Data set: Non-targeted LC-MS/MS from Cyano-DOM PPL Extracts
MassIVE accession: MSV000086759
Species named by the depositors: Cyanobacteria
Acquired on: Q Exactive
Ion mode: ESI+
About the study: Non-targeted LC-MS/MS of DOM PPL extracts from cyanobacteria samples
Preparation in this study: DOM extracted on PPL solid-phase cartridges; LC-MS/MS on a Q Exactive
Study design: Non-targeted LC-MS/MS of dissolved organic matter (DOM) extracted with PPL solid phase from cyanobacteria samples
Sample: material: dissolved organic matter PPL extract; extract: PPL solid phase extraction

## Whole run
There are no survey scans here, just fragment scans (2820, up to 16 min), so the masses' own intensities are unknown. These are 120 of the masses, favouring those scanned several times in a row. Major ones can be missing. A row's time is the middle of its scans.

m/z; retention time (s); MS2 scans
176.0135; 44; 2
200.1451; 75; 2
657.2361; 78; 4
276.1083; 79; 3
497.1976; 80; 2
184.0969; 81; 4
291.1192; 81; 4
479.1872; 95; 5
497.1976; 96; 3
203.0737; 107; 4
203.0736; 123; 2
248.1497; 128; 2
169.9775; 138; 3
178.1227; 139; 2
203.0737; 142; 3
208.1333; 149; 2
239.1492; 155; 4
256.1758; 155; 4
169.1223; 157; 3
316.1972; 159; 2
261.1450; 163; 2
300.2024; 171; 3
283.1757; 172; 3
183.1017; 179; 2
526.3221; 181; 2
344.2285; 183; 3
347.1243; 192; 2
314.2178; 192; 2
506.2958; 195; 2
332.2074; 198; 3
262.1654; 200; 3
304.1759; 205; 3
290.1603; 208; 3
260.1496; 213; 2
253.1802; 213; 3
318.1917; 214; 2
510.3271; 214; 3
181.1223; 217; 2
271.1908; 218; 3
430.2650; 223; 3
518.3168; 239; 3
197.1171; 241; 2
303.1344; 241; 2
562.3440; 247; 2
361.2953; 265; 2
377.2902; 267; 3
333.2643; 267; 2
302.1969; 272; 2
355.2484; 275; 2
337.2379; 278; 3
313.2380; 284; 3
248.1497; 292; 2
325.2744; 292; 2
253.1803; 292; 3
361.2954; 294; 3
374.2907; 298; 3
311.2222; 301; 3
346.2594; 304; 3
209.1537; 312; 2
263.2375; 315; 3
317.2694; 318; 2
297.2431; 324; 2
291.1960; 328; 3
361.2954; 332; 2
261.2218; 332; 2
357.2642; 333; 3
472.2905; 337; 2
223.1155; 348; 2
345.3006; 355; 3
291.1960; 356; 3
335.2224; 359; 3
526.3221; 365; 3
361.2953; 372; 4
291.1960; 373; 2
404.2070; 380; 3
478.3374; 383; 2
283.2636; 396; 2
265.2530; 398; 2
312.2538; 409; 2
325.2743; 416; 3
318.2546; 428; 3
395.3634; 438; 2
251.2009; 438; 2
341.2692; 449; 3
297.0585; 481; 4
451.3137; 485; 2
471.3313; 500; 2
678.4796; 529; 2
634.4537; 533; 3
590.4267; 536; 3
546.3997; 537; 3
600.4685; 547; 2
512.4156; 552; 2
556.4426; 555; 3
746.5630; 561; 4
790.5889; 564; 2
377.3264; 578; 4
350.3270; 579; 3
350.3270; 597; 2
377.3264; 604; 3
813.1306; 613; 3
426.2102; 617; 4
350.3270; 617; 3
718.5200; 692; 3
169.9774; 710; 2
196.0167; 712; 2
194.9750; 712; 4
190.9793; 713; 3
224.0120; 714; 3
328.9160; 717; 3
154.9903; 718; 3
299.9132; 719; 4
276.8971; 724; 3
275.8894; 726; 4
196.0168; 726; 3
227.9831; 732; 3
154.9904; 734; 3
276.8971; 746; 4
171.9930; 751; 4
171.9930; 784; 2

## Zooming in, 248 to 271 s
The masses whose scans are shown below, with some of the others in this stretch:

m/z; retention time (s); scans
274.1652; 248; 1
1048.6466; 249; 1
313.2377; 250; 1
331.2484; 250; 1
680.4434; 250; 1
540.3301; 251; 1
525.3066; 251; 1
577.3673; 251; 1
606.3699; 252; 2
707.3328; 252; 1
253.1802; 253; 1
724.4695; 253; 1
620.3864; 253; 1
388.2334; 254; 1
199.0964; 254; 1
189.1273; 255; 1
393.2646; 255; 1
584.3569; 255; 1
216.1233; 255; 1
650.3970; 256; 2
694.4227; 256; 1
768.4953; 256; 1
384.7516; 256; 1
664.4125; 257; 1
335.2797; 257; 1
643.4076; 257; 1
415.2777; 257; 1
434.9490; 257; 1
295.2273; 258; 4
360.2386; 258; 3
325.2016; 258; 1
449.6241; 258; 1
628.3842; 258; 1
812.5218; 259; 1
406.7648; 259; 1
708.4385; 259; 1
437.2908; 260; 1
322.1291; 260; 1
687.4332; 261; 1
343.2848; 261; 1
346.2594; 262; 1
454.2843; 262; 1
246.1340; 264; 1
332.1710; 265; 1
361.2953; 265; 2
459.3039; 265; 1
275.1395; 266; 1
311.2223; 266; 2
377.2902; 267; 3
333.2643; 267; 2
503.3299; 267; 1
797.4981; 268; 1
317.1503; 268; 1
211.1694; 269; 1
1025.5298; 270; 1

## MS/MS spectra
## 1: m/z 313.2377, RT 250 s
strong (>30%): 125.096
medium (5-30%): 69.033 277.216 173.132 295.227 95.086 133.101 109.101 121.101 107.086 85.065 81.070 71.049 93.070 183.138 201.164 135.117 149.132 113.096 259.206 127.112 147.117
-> Composition C18H33O4+; not identified further.
Peak assignments:
- m/z 295.227 C18H31O3+ (loss of H2O)
- m/z 277.216 C18H29O2+ (loss of 2 H2O)
- m/z 259.206 C18H27O+ (loss of 3 H2O)
- m/z 201.164 C15H21+
- m/z 183.138 C11H19O2+ (loss of C7H14O2)
- m/z 149.132 C11H17+ (loss of C7H16O4)
- m/z 147.117 C11H15+
- m/z 135.117 C10H15+ (loss of C8H18O4)
- m/z 133.101 C10H13+
- m/z 127.112 C8H15O+ (loss of C10H18O3)
- m/z 125.096 C8H13O+ (loss of C10H20O3)
- m/z 121.101 C9H13+ (loss of C9H20O4)
- m/z 113.096 C7H13O+
- m/z 109.101 C8H13+
- m/z 107.086 C8H11+
- m/z 95.086 C7H11+
- m/z 93.070 C7H9+
- m/z 85.065 C5H9O+
- m/z 81.070 C6H9+
- m/z 71.049 C4H7O+
- m/z 69.033 C4H5O+

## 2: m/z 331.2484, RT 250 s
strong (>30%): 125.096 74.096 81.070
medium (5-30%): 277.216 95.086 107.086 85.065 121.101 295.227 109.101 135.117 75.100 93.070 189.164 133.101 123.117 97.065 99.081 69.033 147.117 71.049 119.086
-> Likely formula C18H34O5 ([M+H]+, ion C18H35O5+).
Peak assignments:
- m/z 295.227 C18H31O3+ (loss of 2 H2O)
- m/z 277.216 C18H29O2+ (loss of 3 H2O)
- m/z 147.117 C11H15+
- m/z 135.117 C10H15+
- m/z 133.101 C10H13+
- m/z 125.096 C8H13O+
- m/z 123.117 C9H15+
- m/z 121.101 C9H13+
- m/z 119.086 C9H11+
- m/z 109.101 C8H13+
- m/z 107.086 C8H11+
- m/z 99.081 C6H11O+
- m/z 97.065 C6H9O+
- m/z 95.086 C7H11+
- m/z 93.070 C7H9+
- m/z 85.065 C5H9O+
- m/z 81.070 C6H9+
- m/z 71.049 C4H7O+
- m/z 69.033 C4H5O+

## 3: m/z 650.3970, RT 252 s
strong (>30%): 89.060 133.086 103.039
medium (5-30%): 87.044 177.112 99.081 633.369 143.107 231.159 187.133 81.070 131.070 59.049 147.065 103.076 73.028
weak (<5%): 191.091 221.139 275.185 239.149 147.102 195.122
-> Likely formula C28H56O15 ([M+NH4]+, ion C28H60NO15+).
Peak assignments:
- m/z 633.369 C28H57O15+ (loss of NH3)
- m/z 231.159 C12H23O4+
- m/z 187.133 C10H19O3+
- m/z 177.112 C8H17O4+
- m/z 147.065 C6H11O4+
- m/z 143.107 C8H15O2+
- m/z 133.086 C6H13O3+
- m/z 131.070 C6H11O3+
- m/z 103.076 C5H11O2+
- m/z 103.039 C4H7O3+
- m/z 99.081 C6H11O+
- m/z 89.060 C4H9O2+
- m/z 87.044 C4H7O2+
- m/z 81.070 C6H9+
- m/z 73.028 C3H5O2+
- m/z 59.049 C3H7O+

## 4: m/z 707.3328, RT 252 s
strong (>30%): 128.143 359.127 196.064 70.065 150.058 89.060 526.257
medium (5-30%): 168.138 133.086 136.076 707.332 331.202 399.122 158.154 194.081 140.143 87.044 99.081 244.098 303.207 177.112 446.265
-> Likely formula C34H50N4O10S ([M+H]+, ion C34H51N4O10S+). Class: Peptidomimetics.
Possible structures for C34H50N4O10S [M+H]+ (probability):
- 21% CCCCCCCC(N)C(O)C(=O)NC(Cc1ccc(O)cc1)C(=O)N(C)C(CCS(C)(=O)=O)C(=O)NC(Cc1ccc(O)cc1)C(=O)O (in silico)
- 79% not listed
Peak assignments:
- m/z 707.332 precursor
- m/z 526.257 C25H40N3O7S+ (loss of C9H11NO3)
- m/z 446.265 C24H36N3O5+
- m/z 399.122 C17H23N2O7S+
- m/z 331.202 C19H27N2O3+
- m/z 303.207 C18H27N2O2+
- m/z 244.098 C14H14NO3+
- m/z 196.064 C6H14NO4S+
- m/z 194.081 C10H12NO3+
- m/z 168.138 C10H18NO+
- m/z 158.154 C9H20NO+
- m/z 150.058 C5H12NO2S+
- m/z 140.143 C9H18N+
- m/z 136.076 C8H10NO+
- m/z 128.143 C8H18N+
- m/z 99.081 C6H11O+
- m/z 87.044 C4H7O2+
- m/z 70.065 C4H8N+

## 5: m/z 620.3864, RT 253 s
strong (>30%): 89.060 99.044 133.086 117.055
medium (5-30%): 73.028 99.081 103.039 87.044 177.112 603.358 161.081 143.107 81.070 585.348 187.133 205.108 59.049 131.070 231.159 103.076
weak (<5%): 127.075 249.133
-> Likely formula C27H54O14 ([M+NH4]+, ion C27H58NO14+).
Peak assignments:
- m/z 603.358 C27H55O14+ (loss of NH3)
- m/z 585.348 C27H53O13+ (loss of H2O + NH3)
- m/z 249.133 C11H21O6+
- m/z 231.159 C12H23O4+
- m/z 205.108 C9H17O5+
- m/z 187.133 C10H19O3+
- m/z 177.112 C8H17O4+
- m/z 161.081 C7H13O4+
- m/z 143.107 C8H15O2+
- m/z 133.086 C6H13O3+
- m/z 131.070 C6H11O3+
- m/z 127.075 C7H11O2+
- m/z 117.055 C5H9O3+
- m/z 103.076 C5H11O2+
- m/z 103.039 C4H7O3+
- m/z 99.081 C6H11O+
- m/z 99.044 C5H7O2+
- m/z 89.060 C4H9O2+
- m/z 87.044 C4H7O2+
- m/z 81.070 C6H9+
- m/z 73.028 C3H5O2+
- m/z 59.049 C3H7O+

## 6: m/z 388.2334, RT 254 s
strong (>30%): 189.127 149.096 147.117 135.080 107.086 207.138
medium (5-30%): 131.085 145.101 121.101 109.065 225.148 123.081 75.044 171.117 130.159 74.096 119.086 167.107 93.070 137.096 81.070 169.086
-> Composition C19H34NO7+; not identified further.
Peak assignments:
- m/z 225.148 C13H21O3+ (loss of C6H13NO4)
- m/z 207.138 C13H19O2+ (loss of C6H15NO5)
- m/z 189.127 C13H17O+
- m/z 171.117 C13H15+
- m/z 169.086 C9H13O3+
- m/z 167.107 C10H15O2+
- m/z 149.096 C10H13O+
- m/z 147.117 C11H15+
- m/z 145.101 C11H13+
- m/z 137.096 C9H13O+
- m/z 135.080 C9H11O+
- m/z 131.085 C10H11+
- m/z 123.081 C8H11O+
- m/z 121.101 C9H13+
- m/z 119.086 C9H11+
- m/z 109.065 C7H9O+
- m/z 107.086 C8H11+
- m/z 93.070 C7H9+
- m/z 81.070 C6H9+
- m/z 75.044 C3H7O2+

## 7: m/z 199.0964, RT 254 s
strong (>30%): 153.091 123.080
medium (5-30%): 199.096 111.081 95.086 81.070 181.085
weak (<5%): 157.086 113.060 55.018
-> Composition C10H15O4+; not identified further.
Peak assignments:
- m/z 199.096 precursor
- m/z 181.085 C10H13O3+ (loss of H2O)
- m/z 157.086 C8H13O3+ (loss of C2H2O)
- m/z 153.091 C9H13O2+ (loss of CH2O2)
- m/z 123.080 C8H11O+ (loss of C2H4O3)
- m/z 111.081 C7H11O+ (loss of C3H4O3)
- m/z 95.086 C7H11+ (loss of C3H4O4)
- m/z 81.070 C6H9+ (loss of C4H6O4)

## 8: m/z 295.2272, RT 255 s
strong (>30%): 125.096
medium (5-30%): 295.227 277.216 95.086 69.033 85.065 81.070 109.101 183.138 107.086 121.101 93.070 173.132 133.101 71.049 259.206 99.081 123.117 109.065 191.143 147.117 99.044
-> Composition C18H31O3+; not identified further.
Peak assignments:
- m/z 295.227 precursor
- m/z 277.216 C18H29O2+ (loss of H2O)
- m/z 259.206 C18H27O+ (loss of 2 H2O)
- m/z 191.143 C13H19O+ (loss of C5H12O2)
- m/z 183.138 C11H19O2+ (loss of C7H12O)
- m/z 147.117 C11H15+ (loss of C7H16O3)
- m/z 133.101 C10H13+ (loss of C8H18O3)
- m/z 125.096 C8H13O+ (loss of C10H18O2)
- m/z 123.117 C9H15+ (loss of C9H16O3)
- m/z 121.101 C9H13+ (loss of C9H18O3)
- m/z 109.101 C8H13+ (loss of C10H18O3)
- m/z 109.065 C7H9O+ (loss of C11H22O2)
- m/z 107.086 C8H11+ (loss of C10H20O3)
- m/z 99.081 C6H11O+ (loss of C12H20O2)
- m/z 99.044 C5H7O2+ (loss of C13H24O)
- m/z 95.086 C7H11+
- m/z 93.070 C7H9+
- m/z 85.065 C5H9O+
- m/z 81.070 C6H9+
- m/z 71.049 C4H7O+
- m/z 69.033 C4H5O+

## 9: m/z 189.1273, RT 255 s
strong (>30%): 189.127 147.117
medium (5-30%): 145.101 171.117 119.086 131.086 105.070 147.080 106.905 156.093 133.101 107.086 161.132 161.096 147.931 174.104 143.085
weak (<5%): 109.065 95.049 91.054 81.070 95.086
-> Composition C13H17O+; not identified further.
Peak assignments:
- m/z 189.127 precursor
- m/z 171.117 C13H15+ (loss of H2O)
- m/z 161.132 C12H17+ (loss of CO)
- m/z 161.096 C11H13O+ (loss of C2H4)
- m/z 156.093 C12H12+•
- m/z 147.117 C11H15+ (loss of C2H2O)
- m/z 147.080 C10H11O+ (loss of C3H6)
- m/z 145.101 C11H13+ (loss of C2H4O)
- m/z 143.085 C11H11+ (loss of C2H6O)
- m/z 133.101 C10H13+ (loss of C3H4O)
- m/z 131.086 C10H11+ (loss of C3H6O)
- m/z 119.086 C9H11+ (loss of C4H6O)
- m/z 109.065 C7H9O+ (loss of C6H8)
- m/z 107.086 C8H11+ (loss of C5H6O)
- m/z 105.070 C8H9+ (loss of C5H8O)
- m/z 95.086 C7H11+ (loss of C6H6O)
- m/z 95.049 C6H7O+ (loss of C7H10)
- m/z 91.054 C7H7+ (loss of C6H10O)
- m/z 81.070 C6H9+ (loss of C7H8O)

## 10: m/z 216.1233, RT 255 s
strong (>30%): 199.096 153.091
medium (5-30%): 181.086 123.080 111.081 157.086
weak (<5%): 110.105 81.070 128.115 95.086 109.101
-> Composition C10H18NO4+; not identified further.
Peak assignments:
- m/z 199.096 C10H15O4+ (loss of NH3)
- m/z 181.086 C10H13O3+ (loss of H2O + NH3)
- m/z 157.086 C8H13O3+ (loss of C2H5NO)
- m/z 153.091 C9H13O2+ (loss of CH5NO2)
- m/z 123.080 C8H11O+ (loss of C2H7NO3)
- m/z 111.081 C7H11O+ (loss of C3H7NO3)
- m/z 81.070 C6H9+ (loss of C4H9NO4)

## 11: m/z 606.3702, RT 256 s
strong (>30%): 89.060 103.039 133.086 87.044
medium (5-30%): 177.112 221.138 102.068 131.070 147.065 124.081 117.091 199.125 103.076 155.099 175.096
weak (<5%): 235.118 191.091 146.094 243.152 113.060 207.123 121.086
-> Likely formula C26H52O14 ([M+NH4]+, ion C26H56NO14+).
Possible structures for C26H52O14 [M+NH4]+ (probability):
- 11% CCOC(=O)COCCOCCOCCOCCOCCOCCOCCOCCOCCOCCOCCO (in silico)
- 6% COC(=O)CCOCCOCCOCCOCCOCCOCCOCCOCCOCCOCCOCCO
- 83% not listed
Peak assignments:
- m/z 235.118 C10H19O6+
- m/z 221.138 C10H21O5+
- m/z 191.091 C8H15O5+
- m/z 177.112 C8H17O4+
- m/z 175.096 C8H15O4+
- m/z 147.065 C6H11O4+
- m/z 133.086 C6H13O3+
- m/z 131.070 C6H11O3+
- m/z 117.091 C6H13O2+
- m/z 103.076 C5H11O2+
- m/z 103.039 C4H7O3+
- m/z 89.060 C4H9O2+
- m/z 87.044 C4H7O2+

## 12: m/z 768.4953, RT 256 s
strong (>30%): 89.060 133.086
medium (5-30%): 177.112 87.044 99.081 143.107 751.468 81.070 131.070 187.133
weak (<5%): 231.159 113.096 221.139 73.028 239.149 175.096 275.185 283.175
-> Likely formula C34H70O17 ([M+NH4]+, ion C34H74NO17+). Class: Organooxygen compounds.
Possible structures for C34H70O17 [M+NH4]+ (probability):
- 7% CCC(CO)(COCCOCCOCCOCCOCCOCCOCCO)COCCOCCOCCOCCOCCOCCOCCO (in silico)
- 4% CCC(COCCOCCOCCOCCO)(COCCOCCOCCOCCOCCO)COCCOCCOCCOCCOCCO (in silico)
- 89% not listed
Peak assignments:
- m/z 751.468 C34H71O17+ (loss of NH3)
- m/z 231.159 C12H23O4+
- m/z 187.133 C10H19O3+
- m/z 177.112 C8H17O4+
- m/z 143.107 C8H15O2+
- m/z 133.086 C6H13O3+
- m/z 131.070 C6H11O3+
- m/z 113.096 C7H13O+
- m/z 99.081 C6H11O+
- m/z 89.060 C4H9O2+
- m/z 87.044 C4H7O2+
- m/z 81.070 C6H9+

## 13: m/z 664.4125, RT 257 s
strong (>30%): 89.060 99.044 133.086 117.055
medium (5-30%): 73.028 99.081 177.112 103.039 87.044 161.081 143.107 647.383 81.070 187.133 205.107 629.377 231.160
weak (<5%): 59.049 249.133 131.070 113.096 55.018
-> Likely formula C29H58O15 ([M+NH4]+, ion C29H62NO15+).
Peak assignments:
- m/z 647.383 C29H59O15+ (loss of NH3)
- m/z 249.133 C11H21O6+
- m/z 231.160 C12H23O4+
- m/z 205.107 C9H17O5+
- m/z 187.133 C10H19O3+
- m/z 177.112 C8H17O4+
- m/z 161.081 C7H13O4+
- m/z 143.107 C8H15O2+
- m/z 133.086 C6H13O3+
- m/z 131.070 C6H11O3+
- m/z 117.055 C5H9O3+
- m/z 103.039 C4H7O3+
- m/z 99.081 C6H11O+
- m/z 99.044 C5H7O2+
- m/z 89.060 C4H9O2+
- m/z 87.044 C4H7O2+
- m/z 81.070 C6H9+
- m/z 73.028 C3H5O2+
- m/z 59.049 C3H7O+

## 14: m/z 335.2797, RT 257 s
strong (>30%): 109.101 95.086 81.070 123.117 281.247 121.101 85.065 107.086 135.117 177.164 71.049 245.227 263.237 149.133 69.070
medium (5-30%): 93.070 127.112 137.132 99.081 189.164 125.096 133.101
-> Likely formula C18H38O5 ([M+H]+, ion C18H39O5+). Class: Fatty Acyls.
Peak assignments:
- m/z 281.247 C18H33O2+ (loss of 3 H2O)
- m/z 263.237 C18H31O+
- m/z 245.227 C18H29+
- m/z 177.164 C13H21+
- m/z 149.133 C11H17+
- m/z 137.132 C10H17+
- m/z 135.117 C10H15+
- m/z 133.101 C10H13+
- m/z 127.112 C8H15O+
- m/z 125.096 C8H13O+
- m/z 123.117 C9H15+
- m/z 121.101 C9H13+
- m/z 109.101 C8H13+
- m/z 107.086 C8H11+
- m/z 99.081 C6H11O+
- m/z 95.086 C7H11+
- m/z 93.070 C7H9+
- m/z 85.065 C5H9O+
- m/z 81.070 C6H9+
- m/z 71.049 C4H7O+
- m/z 69.070 C5H9+

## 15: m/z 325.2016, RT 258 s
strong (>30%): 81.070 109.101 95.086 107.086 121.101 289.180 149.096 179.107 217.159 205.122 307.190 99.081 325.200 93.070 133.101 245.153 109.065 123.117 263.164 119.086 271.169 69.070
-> Composition C18H29O5+; not identified further.
Peak assignments:
- m/z 325.200 precursor
- m/z 307.190 C18H27O4+ (loss of H2O)
- m/z 289.180 C18H25O3+ (loss of 2 H2O)
- m/z 271.169 C18H23O2+ (loss of 3 H2O)
- m/z 263.164 C16H23O3+ (loss of C2H6O2)
- m/z 245.153 C16H21O2+
- m/z 217.159 C15H21O+ (loss of C3H8O4)
- m/z 205.122 C13H17O2+ (loss of C5H12O3)
- m/z 179.107 C11H15O2+ (loss of C7H14O3)
- m/z 149.096 C10H13O+ (loss of C8H16O4)
- m/z 133.101 C10H13+ (loss of C8H16O5)
- m/z 123.117 C9H15+
- m/z 121.101 C9H13+
- m/z 119.086 C9H11+
- m/z 109.101 C8H13+
- m/z 109.065 C7H9O+
- m/z 107.086 C8H11+
- m/z 99.081 C6H11O+
- m/z 95.086 C7H11+
- m/z 93.070 C7H9+
- m/z 81.070 C6H9+
- m/z 69.070 C5H9+

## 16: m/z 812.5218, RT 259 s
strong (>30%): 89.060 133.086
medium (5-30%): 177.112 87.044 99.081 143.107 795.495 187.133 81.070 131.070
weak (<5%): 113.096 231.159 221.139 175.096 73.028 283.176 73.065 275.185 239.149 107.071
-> Likely formula C36H74O18 ([M+NH4]+, ion C36H78NO18+). Class: Organooxygen compounds.
Peak assignments:
- m/z 795.495 C36H75O18+ (loss of NH3)
- m/z 231.159 C12H23O4+
- m/z 221.139 C10H21O5+
- m/z 187.133 C10H19O3+
- m/z 177.112 C8H17O4+
- m/z 143.107 C8H15O2+
- m/z 133.086 C6H13O3+
- m/z 131.070 C6H11O3+
- m/z 113.096 C7H13O+
- m/z 99.081 C6H11O+
- m/z 89.060 C4H9O2+
- m/z 87.044 C4H7O2+
- m/z 81.070 C6H9+

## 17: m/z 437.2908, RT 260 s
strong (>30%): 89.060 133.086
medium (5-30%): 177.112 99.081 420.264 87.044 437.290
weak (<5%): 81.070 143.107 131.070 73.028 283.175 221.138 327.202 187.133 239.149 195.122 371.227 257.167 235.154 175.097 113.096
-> The ion is best explained as C25H41O6+.
Peak assignments:
- m/z 437.290 precursor
- m/z 99.081 C6H11O+
- m/z 87.044 C4H7O2+
- m/z 81.070 C6H9+

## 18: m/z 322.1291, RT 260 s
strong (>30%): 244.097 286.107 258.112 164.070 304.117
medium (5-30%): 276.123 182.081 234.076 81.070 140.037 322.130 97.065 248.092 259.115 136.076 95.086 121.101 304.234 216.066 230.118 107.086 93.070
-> Likely formula C16H19NO6 ([M+H]+, ion C16H20NO6+).
Peak assignments:
- m/z 322.130 precursor
- m/z 286.107 C16H16NO4+ (loss of 2 H2O)
- m/z 276.123 C15H18NO4+ (loss of CH2O2)
- m/z 258.112 C15H16NO3+ (loss of CH2O2 + H2O)
- m/z 248.092 C13H14NO4+ (loss of C3H6O2)
- m/z 244.097 C14H14NO3+ (loss of C2H6O3)
- m/z 234.076 C12H12NO4+ (loss of C4H8O2)
- m/z 230.118 C14H16NO2+ (loss of C2H4O4)
- m/z 216.066 C12H10NO3+ (loss of C4H10O3)
- m/z 182.081 C9H12NO3+ (loss of C7H8O3)
- m/z 164.070 C9H10NO2+ (loss of C7H10O4)
- m/z 136.076 C8H10NO+ (loss of C8H10O5)
- m/z 121.101 C9H13+
- m/z 107.086 C8H11+
- m/z 97.065 C6H9O+
- m/z 95.086 C7H11+
- m/z 93.070 C7H9+
- m/z 81.070 C6H9+

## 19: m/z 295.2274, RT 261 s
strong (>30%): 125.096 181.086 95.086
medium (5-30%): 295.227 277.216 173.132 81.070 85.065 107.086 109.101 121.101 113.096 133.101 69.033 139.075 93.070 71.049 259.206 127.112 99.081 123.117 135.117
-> Composition C18H31O3+; not identified further.
Peak assignments:
- m/z 295.227 precursor
- m/z 277.216 C18H29O2+ (loss of H2O)
- m/z 259.206 C18H27O+ (loss of 2 H2O)
- m/z 181.086 C10H13O3+ (loss of C8H18)
- m/z 139.075 C8H11O2+ (loss of C10H20O)
- m/z 135.117 C10H15+ (loss of C8H16O3)
- m/z 133.101 C10H13+ (loss of C8H18O3)
- m/z 127.112 C8H15O+ (loss of C10H16O2)
- m/z 125.096 C8H13O+ (loss of C10H18O2)
- m/z 123.117 C9H15+ (loss of C9H16O3)
- m/z 121.101 C9H13+ (loss of C9H18O3)
- m/z 113.096 C7H13O+ (loss of C11H18O2)
- m/z 109.101 C8H13+ (loss of C10H18O3)
- m/z 107.086 C8H11+ (loss of C10H20O3)
- m/z 99.081 C6H11O+ (loss of C12H20O2)
- m/z 95.086 C7H11+
- m/z 93.070 C7H9+
- m/z 85.065 C5H9O+
- m/z 81.070 C6H9+
- m/z 71.049 C4H7O+
- m/z 69.033 C4H5O+

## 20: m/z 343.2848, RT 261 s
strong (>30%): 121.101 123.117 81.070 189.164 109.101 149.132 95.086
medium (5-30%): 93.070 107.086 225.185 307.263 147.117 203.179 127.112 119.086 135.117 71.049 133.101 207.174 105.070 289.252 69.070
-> Likely formula C20H38O4 ([M+H]+, ion C20H39O4+).
Peak assignments:
- m/z 307.263 C20H35O2+ (loss of 2 H2O)
- m/z 289.252 C20H33O+ (loss of 3 H2O)
- m/z 225.185 C14H25O2+ (loss of C6H14O2)
- m/z 149.132 C11H17+
- m/z 147.117 C11H15+
- m/z 135.117 C10H15+
- m/z 133.101 C10H13+
- m/z 127.112 C8H15O+
- m/z 123.117 C9H15+
- m/z 121.101 C9H13+
- m/z 119.086 C9H11+
- m/z 109.101 C8H13+
- m/z 107.086 C8H11+
- m/z 105.070 C8H9+
- m/z 95.086 C7H11+
- m/z 93.070 C7H9+
- m/z 81.070 C6H9+
- m/z 71.049 C4H7O+
- m/z 69.070 C5H9+

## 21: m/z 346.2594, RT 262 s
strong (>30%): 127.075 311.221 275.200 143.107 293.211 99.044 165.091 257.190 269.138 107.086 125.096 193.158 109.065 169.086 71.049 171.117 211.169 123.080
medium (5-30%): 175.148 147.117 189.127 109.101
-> Likely formula C18H32O5 ([M+NH4]+, ion C18H36NO5+).
Peak assignments:
- m/z 311.221 C18H31O4+ (loss of H2O + NH3)
- m/z 293.211 C18H29O3+ (loss of 2 H2O + NH3)
- m/z 275.200 C18H27O2+
- m/z 257.190 C18H25O+
- m/z 211.169 C13H23O2+ (loss of C5H13NO3)
- m/z 189.127 C13H17O+
- m/z 175.148 C13H19+
- m/z 171.117 C13H15+
- m/z 169.086 C9H13O3+
- m/z 165.091 C10H13O2+
- m/z 147.117 C11H15+
- m/z 143.107 C8H15O2+
- m/z 127.075 C7H11O2+
- m/z 125.096 C8H13O+
- m/z 123.080 C8H11O+
- m/z 109.101 C8H13+
- m/z 109.065 C7H9O+
- m/z 107.086 C8H11+
- m/z 99.044 C5H7O2+
- m/z 71.049 C4H7O+

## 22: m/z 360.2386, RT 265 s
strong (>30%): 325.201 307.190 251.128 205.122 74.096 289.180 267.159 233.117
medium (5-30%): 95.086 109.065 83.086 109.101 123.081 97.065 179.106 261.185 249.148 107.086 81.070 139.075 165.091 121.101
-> Composition C18H34NO6+; not identified further.
Peak assignments:
- m/z 325.201 C18H29O5+ (loss of H2O + NH3)
- m/z 307.190 C18H27O4+ (loss of 2 H2O + NH3)
- m/z 289.180 C18H25O3+
- m/z 267.159 C15H23O4+
- m/z 261.185 C17H25O2+
- m/z 249.148 C15H21O3+
- m/z 179.106 C11H15O2+
- m/z 165.091 C10H13O2+
- m/z 139.075 C8H11O2+
- m/z 123.081 C8H11O+
- m/z 121.101 C9H13+
- m/z 109.101 C8H13+
- m/z 109.065 C7H9O+
- m/z 107.086 C8H11+
- m/z 97.065 C6H9O+
- m/z 95.086 C7H11+
- m/z 83.086 C6H11+
- m/z 81.070 C6H9+

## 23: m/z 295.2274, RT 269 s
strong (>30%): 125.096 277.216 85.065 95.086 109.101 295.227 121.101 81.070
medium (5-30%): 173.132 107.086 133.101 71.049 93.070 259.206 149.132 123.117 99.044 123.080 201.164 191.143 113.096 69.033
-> Composition C18H31O3+; not identified further.
Peak assignments:
- m/z 295.227 precursor
- m/z 277.216 C18H29O2+ (loss of H2O)
- m/z 259.206 C18H27O+ (loss of 2 H2O)
- m/z 201.164 C15H21+
- m/z 191.143 C13H19O+ (loss of C5H12O2)
- m/z 149.132 C11H17+ (loss of C7H14O3)
- m/z 133.101 C10H13+ (loss of C8H18O3)
- m/z 125.096 C8H13O+ (loss of C10H18O2)
- m/z 123.117 C9H15+ (loss of C9H16O3)
- m/z 123.080 C8H11O+ (loss of C10H20O2)
- m/z 121.101 C9H13+ (loss of C9H18O3)
- m/z 113.096 C7H13O+ (loss of C11H18O2)
- m/z 109.101 C8H13+ (loss of C10H18O3)
- m/z 107.086 C8H11+ (loss of C10H20O3)
- m/z 99.044 C5H7O2+ (loss of C13H24O)
- m/z 95.086 C7H11+
- m/z 93.070 C7H9+
- m/z 85.065 C5H9O+
- m/z 81.070 C6H9+
- m/z 71.049 C4H7O+
- m/z 69.033 C4H5O+

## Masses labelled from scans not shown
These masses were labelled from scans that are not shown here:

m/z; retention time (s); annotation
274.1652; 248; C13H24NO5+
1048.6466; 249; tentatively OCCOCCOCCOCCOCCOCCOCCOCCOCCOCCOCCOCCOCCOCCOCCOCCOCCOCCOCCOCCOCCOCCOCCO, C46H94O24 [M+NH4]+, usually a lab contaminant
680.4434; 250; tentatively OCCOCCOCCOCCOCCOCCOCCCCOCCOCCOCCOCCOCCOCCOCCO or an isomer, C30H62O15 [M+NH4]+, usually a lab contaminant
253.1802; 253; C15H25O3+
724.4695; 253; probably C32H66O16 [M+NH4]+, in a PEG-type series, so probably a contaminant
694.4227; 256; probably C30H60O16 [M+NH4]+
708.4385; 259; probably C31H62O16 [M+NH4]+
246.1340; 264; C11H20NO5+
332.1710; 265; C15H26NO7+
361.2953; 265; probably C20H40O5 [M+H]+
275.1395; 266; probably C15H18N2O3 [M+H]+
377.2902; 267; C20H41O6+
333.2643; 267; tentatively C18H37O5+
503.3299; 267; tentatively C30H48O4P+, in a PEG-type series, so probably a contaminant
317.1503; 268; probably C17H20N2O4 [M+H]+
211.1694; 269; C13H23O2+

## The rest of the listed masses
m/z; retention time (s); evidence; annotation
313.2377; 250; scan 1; C18H33O4+
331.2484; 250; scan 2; probably C18H34O5 [M+H]+
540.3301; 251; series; probably an ethoxylated polymer, one of a series with steps of C2H4O
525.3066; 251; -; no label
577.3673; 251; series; probably an ethoxylated polymer, one of a series with steps of C2H4O
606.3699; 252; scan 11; probably C26H52O14 [M+NH4]+
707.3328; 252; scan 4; probably C34H50N4O10S [M+H]+
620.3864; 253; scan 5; probably C27H54O14 [M+NH4]+
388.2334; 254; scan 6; C19H34NO7+
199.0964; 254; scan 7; C10H15O4+
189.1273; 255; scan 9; C13H17O+
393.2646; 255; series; probably an ethoxylated polymer, one of a series with steps of C2H4O
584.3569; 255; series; probably an ethoxylated polymer, one of a series with steps of C2H4O
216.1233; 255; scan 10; C10H18NO4+
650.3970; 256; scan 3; probably C28H56O15 [M+NH4]+
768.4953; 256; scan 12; probably C34H70O17 [M+NH4]+, in a PEG-type series, so probably a contaminant
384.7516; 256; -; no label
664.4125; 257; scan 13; probably C29H58O15 [M+NH4]+
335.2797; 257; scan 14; probably C18H38O5 [M+H]+
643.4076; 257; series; probably an ethoxylated polymer, one of a series with steps of C2H4O
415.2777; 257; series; probably an ethoxylated polymer, one of a series with steps of C2H4O
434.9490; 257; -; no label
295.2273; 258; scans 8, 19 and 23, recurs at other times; C18H31O3+ (perhaps background, or a peak's tail)
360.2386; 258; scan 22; C18H34NO6+
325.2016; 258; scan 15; C18H29O5+
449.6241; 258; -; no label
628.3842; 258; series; probably an ethoxylated polymer, one of a series with steps of C2H4O
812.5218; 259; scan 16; probably C36H74O18 [M+NH4]+, in a PEG-type series, so probably a contaminant
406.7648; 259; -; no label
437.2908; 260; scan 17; C25H41O6+, in a PEG-type series, so probably a contaminant
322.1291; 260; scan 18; probably C16H19NO6 [M+H]+
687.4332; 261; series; probably an ethoxylated polymer, one of a series with steps of C2H4O
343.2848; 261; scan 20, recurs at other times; probably C20H38O4 [M+H]+ (perhaps background, or a peak's tail)
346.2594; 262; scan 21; probably C18H32O5 [M+NH4]+
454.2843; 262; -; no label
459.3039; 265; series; probably an ethoxylated polymer, one of a series with steps of C2H4O
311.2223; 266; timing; probably [M+H-H2O]+ of the molecule that gives 346.2594 (C18H32O5)
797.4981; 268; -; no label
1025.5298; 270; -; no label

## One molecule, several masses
- At 262 s, 2 masses probably come from one molecule, C18H32O5: 346.2594 [M+NH4]+ and 311.2223 [M+H-H2O]+.